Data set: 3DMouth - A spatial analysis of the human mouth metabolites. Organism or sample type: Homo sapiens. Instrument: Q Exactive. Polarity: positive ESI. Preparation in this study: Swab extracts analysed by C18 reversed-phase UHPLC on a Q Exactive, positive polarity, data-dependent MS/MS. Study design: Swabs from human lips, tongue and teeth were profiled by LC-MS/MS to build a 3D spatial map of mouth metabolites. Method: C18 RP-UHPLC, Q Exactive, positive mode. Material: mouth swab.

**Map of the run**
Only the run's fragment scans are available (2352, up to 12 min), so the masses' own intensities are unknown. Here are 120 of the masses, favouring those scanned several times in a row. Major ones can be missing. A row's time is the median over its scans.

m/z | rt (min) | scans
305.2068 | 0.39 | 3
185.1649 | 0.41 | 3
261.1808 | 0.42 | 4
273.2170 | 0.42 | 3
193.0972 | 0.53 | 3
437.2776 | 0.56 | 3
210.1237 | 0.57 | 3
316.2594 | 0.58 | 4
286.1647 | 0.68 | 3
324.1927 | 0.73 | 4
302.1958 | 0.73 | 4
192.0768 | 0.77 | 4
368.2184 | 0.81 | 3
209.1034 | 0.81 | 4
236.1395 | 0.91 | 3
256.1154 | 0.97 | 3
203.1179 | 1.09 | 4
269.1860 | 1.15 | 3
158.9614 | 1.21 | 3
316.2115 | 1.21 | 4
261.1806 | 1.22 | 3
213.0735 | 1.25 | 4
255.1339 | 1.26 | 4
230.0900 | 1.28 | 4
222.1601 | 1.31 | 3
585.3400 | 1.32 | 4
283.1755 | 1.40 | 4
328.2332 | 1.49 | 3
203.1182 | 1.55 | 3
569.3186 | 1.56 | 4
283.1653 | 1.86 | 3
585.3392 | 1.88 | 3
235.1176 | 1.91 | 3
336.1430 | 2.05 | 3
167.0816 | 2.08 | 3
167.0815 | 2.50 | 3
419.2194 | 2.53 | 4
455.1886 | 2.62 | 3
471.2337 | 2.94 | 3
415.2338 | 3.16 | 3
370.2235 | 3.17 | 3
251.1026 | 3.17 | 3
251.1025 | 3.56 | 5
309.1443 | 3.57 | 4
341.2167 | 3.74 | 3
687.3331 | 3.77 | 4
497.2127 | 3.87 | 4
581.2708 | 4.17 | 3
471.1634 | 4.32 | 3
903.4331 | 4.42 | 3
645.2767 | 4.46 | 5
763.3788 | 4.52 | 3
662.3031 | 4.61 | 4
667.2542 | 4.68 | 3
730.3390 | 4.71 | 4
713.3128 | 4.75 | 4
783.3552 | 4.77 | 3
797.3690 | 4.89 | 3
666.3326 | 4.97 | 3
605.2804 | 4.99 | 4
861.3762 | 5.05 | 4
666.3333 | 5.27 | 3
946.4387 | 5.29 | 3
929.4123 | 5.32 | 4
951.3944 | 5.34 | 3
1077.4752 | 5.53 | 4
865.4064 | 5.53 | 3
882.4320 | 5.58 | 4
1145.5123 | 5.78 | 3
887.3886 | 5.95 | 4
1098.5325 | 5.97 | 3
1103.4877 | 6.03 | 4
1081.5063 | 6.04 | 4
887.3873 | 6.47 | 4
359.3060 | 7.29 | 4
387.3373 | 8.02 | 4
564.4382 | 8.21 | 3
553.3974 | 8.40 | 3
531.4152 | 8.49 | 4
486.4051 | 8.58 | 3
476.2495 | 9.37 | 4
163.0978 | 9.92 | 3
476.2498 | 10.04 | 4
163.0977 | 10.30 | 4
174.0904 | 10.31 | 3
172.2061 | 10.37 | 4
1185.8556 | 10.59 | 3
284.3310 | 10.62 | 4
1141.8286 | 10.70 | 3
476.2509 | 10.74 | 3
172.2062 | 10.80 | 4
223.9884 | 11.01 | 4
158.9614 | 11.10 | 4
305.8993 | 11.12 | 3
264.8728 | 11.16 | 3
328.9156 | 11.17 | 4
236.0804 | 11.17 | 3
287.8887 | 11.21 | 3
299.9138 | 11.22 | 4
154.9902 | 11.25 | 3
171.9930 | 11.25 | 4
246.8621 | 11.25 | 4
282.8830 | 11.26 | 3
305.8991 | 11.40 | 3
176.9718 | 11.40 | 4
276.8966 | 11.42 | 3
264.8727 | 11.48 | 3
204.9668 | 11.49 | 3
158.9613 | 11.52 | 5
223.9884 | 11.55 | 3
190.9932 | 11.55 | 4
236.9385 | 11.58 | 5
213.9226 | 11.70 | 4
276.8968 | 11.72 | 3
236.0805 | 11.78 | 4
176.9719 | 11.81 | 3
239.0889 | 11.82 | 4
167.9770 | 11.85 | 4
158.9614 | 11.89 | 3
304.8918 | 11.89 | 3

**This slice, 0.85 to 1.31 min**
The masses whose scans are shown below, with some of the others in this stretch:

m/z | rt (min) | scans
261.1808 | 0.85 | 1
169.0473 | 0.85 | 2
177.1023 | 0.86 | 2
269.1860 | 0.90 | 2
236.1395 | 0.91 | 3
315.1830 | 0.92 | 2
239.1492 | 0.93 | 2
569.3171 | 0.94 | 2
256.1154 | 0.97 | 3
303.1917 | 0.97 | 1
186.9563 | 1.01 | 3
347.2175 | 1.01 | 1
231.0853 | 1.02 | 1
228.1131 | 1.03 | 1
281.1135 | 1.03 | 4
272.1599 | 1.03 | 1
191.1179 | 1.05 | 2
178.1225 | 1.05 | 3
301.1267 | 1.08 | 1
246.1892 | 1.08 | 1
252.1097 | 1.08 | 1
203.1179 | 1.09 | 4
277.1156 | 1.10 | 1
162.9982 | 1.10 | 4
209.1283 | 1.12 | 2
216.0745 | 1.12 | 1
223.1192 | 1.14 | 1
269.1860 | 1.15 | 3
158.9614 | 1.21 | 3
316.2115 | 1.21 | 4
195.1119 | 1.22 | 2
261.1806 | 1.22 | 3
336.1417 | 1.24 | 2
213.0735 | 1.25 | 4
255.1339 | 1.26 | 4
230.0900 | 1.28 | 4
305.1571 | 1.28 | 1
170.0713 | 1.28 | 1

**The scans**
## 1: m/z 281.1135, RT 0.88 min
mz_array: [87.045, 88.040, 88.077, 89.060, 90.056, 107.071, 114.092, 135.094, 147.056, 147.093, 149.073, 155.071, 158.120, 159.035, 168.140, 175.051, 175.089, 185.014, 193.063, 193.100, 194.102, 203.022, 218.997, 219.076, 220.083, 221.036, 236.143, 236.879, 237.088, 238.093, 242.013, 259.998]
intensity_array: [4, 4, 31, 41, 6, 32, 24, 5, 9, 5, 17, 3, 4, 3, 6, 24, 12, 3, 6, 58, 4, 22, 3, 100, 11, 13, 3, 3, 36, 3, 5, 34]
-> Tentative composition C13H17N2O5+. A better scan would help confirm this.
Peak assignments: 237.088 C11H13N2O4+ (loss of C2H4O); 219.076 C11H11N2O3+ (loss of C2H6O2); 193.063 C9H9N2O3+ (loss of C4H8O2); 175.089 C10H11N2O+ (loss of C3H6O4); 175.051 C9H7N2O2+ (loss of C4H10O3); 147.093 C9H11N2+ (loss of C4H6O5); 147.056 C8H7N2O+ (loss of C5H10O4); 114.092 C6H12NO+ (loss of C7H5NO4); 107.071 C4H11O3+ (loss of C9H6N2O2); 90.056 C3H8NO2+ (loss of C10H9NO3); 89.060 C4H9O2+ (loss of C9H8N2O3); 88.077 C4H10NO+ (loss of C9H7NO4); 88.040 C3H6NO2+ (loss of C10H11NO3)
Candidates for C13H18N2O6 [M+H-H2O]+, with the chance of each: Cc1ccc(NC(=O)OCCO)cc1NC(=O)OCCO (0.16); something else (0.84)

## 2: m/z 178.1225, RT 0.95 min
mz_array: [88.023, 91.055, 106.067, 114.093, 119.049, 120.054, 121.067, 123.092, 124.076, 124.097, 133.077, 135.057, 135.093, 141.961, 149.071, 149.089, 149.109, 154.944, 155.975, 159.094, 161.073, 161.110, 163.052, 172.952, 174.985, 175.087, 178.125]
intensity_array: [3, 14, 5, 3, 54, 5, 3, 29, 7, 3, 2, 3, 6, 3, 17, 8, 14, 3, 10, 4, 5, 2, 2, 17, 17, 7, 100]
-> The ion is C11H16NO+.

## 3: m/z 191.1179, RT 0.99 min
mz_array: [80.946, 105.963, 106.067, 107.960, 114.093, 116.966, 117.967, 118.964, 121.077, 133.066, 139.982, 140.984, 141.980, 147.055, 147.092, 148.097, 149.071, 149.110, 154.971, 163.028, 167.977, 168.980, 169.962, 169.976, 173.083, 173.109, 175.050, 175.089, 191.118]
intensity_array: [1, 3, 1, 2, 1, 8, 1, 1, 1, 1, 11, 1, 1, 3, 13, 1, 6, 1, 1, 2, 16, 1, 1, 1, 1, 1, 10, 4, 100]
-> Tentative composition C11H15N2O+. A better scan would help confirm this.

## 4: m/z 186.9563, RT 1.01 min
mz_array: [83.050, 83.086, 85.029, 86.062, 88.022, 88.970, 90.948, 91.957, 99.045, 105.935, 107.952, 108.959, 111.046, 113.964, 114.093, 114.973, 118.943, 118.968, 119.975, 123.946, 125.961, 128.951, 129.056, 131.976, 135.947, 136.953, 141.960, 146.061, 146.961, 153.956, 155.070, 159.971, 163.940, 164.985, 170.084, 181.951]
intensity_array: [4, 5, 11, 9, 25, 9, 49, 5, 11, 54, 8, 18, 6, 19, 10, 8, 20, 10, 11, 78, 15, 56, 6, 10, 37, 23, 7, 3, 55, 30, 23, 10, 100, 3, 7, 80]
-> Reads as inorganic or metal-containing ion.

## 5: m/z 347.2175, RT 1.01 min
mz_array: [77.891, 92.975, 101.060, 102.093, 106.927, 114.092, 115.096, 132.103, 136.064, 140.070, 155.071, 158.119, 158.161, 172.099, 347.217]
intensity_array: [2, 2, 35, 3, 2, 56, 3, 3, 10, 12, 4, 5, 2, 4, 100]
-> Fragments with one fitting formula: 102.093 C5H12NO+. Formula candidates: C16H31N2O6+ 0.31.

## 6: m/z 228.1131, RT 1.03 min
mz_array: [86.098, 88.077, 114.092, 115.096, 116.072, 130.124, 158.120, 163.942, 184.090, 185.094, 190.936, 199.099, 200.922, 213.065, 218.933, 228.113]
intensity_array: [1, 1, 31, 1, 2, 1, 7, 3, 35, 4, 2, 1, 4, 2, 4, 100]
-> Tentative composition C13H14N3O+.

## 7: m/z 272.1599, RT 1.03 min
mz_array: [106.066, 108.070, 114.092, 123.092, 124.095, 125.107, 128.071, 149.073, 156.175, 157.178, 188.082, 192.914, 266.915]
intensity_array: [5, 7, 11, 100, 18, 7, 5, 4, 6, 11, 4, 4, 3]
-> Tentative composition C15H19N4O+. What was isolated is the M+1 isotope of that ion.

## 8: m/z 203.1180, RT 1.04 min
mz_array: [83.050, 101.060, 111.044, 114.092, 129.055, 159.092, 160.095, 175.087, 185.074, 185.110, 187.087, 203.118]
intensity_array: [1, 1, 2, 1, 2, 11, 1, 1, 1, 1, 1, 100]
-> Tentative composition C12H15N2O+.
Peak assignments: 203.118 C12H15N2O+ (precursor); 187.087 C11H11N2O+ (loss of CH4); 175.087 C10H11N2O+ (loss of C2H4); 159.092 C10H11N2+ (loss of C2H4O); 114.092 C6H12NO+ (loss of C6H3N); 83.050 C5H7O+ (loss of C7H8N2)

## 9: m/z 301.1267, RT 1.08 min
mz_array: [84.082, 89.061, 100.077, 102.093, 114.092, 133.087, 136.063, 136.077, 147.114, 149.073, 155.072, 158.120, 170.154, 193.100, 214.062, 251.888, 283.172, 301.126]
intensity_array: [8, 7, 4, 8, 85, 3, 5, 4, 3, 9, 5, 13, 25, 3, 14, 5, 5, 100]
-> Likely formula C13H18N4O3 ([M+Na]+, ion C13H18N4NaO3+). This ion alone may not settle the call.
Peak assignments: 301.126 C13H18N4NaO3+ (precursor); 214.062 C11H8N3O2+; 136.077 C8H10NO+ (loss of C5H8N3NaO2); 114.092 C6H12NO+ (loss of C7H6N3NaO2); 102.093 C5H12NO+ (loss of C8H6N3NaO2); 100.077 C5H10NO+; 84.082 C5H10N+

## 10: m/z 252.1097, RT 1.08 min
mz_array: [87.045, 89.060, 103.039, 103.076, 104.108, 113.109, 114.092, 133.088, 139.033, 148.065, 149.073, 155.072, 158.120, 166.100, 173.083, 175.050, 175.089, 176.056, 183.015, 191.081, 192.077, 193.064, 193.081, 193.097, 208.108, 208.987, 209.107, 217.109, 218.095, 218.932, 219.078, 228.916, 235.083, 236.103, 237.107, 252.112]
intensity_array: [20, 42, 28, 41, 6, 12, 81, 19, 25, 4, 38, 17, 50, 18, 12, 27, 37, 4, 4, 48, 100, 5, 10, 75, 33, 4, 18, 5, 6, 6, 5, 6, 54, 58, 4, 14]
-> Likely formula C10H13N5O3 ([M+H]+, ion C10H14N5O3+).

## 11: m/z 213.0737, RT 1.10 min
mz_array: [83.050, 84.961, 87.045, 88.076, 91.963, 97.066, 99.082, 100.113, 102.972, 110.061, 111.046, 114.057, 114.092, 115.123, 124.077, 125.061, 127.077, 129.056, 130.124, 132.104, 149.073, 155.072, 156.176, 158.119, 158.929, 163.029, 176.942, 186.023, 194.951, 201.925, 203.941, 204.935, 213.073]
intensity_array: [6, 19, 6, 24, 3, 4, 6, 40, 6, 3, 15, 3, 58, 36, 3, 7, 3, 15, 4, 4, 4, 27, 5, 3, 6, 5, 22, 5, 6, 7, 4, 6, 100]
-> Tentative composition C8H14NaO5+. A better scan would help confirm this. Much of the strong signal is not assigned to this ion.

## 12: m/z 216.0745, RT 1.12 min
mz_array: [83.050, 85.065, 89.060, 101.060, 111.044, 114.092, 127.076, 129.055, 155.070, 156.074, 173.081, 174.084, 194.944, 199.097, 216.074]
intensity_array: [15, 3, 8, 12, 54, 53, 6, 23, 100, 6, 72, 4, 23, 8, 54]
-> The ion is C9H11N3NaO2+. This ion alone may not settle the call.

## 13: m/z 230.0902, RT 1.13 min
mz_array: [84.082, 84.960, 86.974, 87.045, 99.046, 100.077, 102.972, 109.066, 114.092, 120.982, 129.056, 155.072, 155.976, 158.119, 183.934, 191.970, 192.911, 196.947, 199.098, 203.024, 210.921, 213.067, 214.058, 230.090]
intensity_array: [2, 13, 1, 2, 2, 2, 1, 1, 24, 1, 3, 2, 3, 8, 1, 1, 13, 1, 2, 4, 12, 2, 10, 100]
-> The ion is C10H13N3NaO2+. This ion alone may not settle the call.

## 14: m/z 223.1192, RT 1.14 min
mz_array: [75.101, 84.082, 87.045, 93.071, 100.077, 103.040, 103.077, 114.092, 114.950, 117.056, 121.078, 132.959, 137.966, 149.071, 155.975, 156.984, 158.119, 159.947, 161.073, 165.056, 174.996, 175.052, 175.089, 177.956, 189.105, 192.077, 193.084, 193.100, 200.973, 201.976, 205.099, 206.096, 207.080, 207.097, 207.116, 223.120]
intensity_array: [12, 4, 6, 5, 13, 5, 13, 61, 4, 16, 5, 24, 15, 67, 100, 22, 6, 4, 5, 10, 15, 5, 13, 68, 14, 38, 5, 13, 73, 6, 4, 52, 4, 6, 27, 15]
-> The ion is C9H19O6+. A better scan would help confirm this. Much of the strong signal is not assigned to this ion.

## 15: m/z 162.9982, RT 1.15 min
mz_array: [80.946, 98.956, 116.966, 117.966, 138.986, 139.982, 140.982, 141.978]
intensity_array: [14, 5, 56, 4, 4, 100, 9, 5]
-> Reads as inorganic or metal-containing ion.

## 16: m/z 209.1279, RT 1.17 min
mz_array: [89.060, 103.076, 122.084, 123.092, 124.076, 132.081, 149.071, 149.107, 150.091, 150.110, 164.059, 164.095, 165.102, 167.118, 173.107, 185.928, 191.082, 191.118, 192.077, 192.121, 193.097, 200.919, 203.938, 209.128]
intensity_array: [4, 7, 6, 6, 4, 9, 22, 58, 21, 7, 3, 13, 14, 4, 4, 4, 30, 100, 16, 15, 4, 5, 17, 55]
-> Tentative composition C11H17N2O2+.
Peak assignments: 209.128 C11H17N2O2+ (precursor); 191.118 C11H15N2O+ (loss of H2O); 165.102 C9H13N2O+ (loss of C2H4O); 150.091 C9H12NO+ (loss of C2H5NO); 149.107 C9H13N2+ (loss of C2H4O2); 149.071 C8H9N2O+ (loss of C3H8O); 132.081 C9H10N+ (loss of C2H7NO2); 123.092 C7H11N2+ (loss of C4H6O2); 103.076 C5H11O2+ (loss of C6H6N2)

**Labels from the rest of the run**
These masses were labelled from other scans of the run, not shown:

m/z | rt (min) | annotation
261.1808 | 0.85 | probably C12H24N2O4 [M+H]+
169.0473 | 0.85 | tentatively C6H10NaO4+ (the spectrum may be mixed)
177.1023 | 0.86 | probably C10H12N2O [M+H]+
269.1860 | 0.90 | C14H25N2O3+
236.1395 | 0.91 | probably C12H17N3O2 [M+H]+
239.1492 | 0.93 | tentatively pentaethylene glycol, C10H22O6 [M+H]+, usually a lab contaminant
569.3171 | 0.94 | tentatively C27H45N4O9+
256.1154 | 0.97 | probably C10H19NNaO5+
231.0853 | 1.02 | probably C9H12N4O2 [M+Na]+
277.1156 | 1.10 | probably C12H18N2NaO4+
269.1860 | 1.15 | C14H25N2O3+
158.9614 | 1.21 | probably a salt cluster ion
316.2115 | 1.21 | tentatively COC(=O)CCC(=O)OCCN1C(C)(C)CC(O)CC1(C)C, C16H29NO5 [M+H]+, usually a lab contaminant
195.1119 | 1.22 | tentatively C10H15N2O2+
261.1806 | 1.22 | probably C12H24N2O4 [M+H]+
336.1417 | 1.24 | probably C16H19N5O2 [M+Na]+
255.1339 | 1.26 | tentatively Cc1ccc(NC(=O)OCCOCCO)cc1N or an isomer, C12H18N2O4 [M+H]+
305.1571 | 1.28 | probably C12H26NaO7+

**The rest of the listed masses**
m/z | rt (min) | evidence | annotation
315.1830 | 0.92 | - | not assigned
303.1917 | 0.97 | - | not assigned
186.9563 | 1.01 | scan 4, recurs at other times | probably an inorganic or metal-containing ion (perhaps background, or a peak's tail)
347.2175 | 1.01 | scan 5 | not assigned
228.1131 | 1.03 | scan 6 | tentatively C13H14N3O+
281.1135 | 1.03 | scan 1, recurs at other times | tentatively C13H17N2O5+ (perhaps background, or a peak's tail)
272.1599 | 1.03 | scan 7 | perhaps an isotope peak of C15H19N4O+
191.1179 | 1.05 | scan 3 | tentatively C11H15N2O+
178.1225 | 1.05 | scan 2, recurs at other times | probably C11H16NO+ (perhaps background, or a peak's tail)
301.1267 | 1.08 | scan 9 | probably C13H18N4O3 [M+Na]+
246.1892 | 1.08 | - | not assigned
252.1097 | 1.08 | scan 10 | probably C10H13N5O3 [M+H]+
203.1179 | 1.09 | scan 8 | tentatively C12H15N2O+
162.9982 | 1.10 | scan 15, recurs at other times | probably an inorganic or metal-containing ion (perhaps background, or a peak's tail)
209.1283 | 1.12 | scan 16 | tentatively C11H17N2O2+
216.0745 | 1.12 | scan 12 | probably C9H11N3NaO2+
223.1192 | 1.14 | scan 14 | probably C9H19O6+ (the spectrum may be mixed)
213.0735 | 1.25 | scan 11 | tentatively C8H14NaO5+ (the spectrum may be mixed)
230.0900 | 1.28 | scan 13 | probably C10H13N3NaO2+
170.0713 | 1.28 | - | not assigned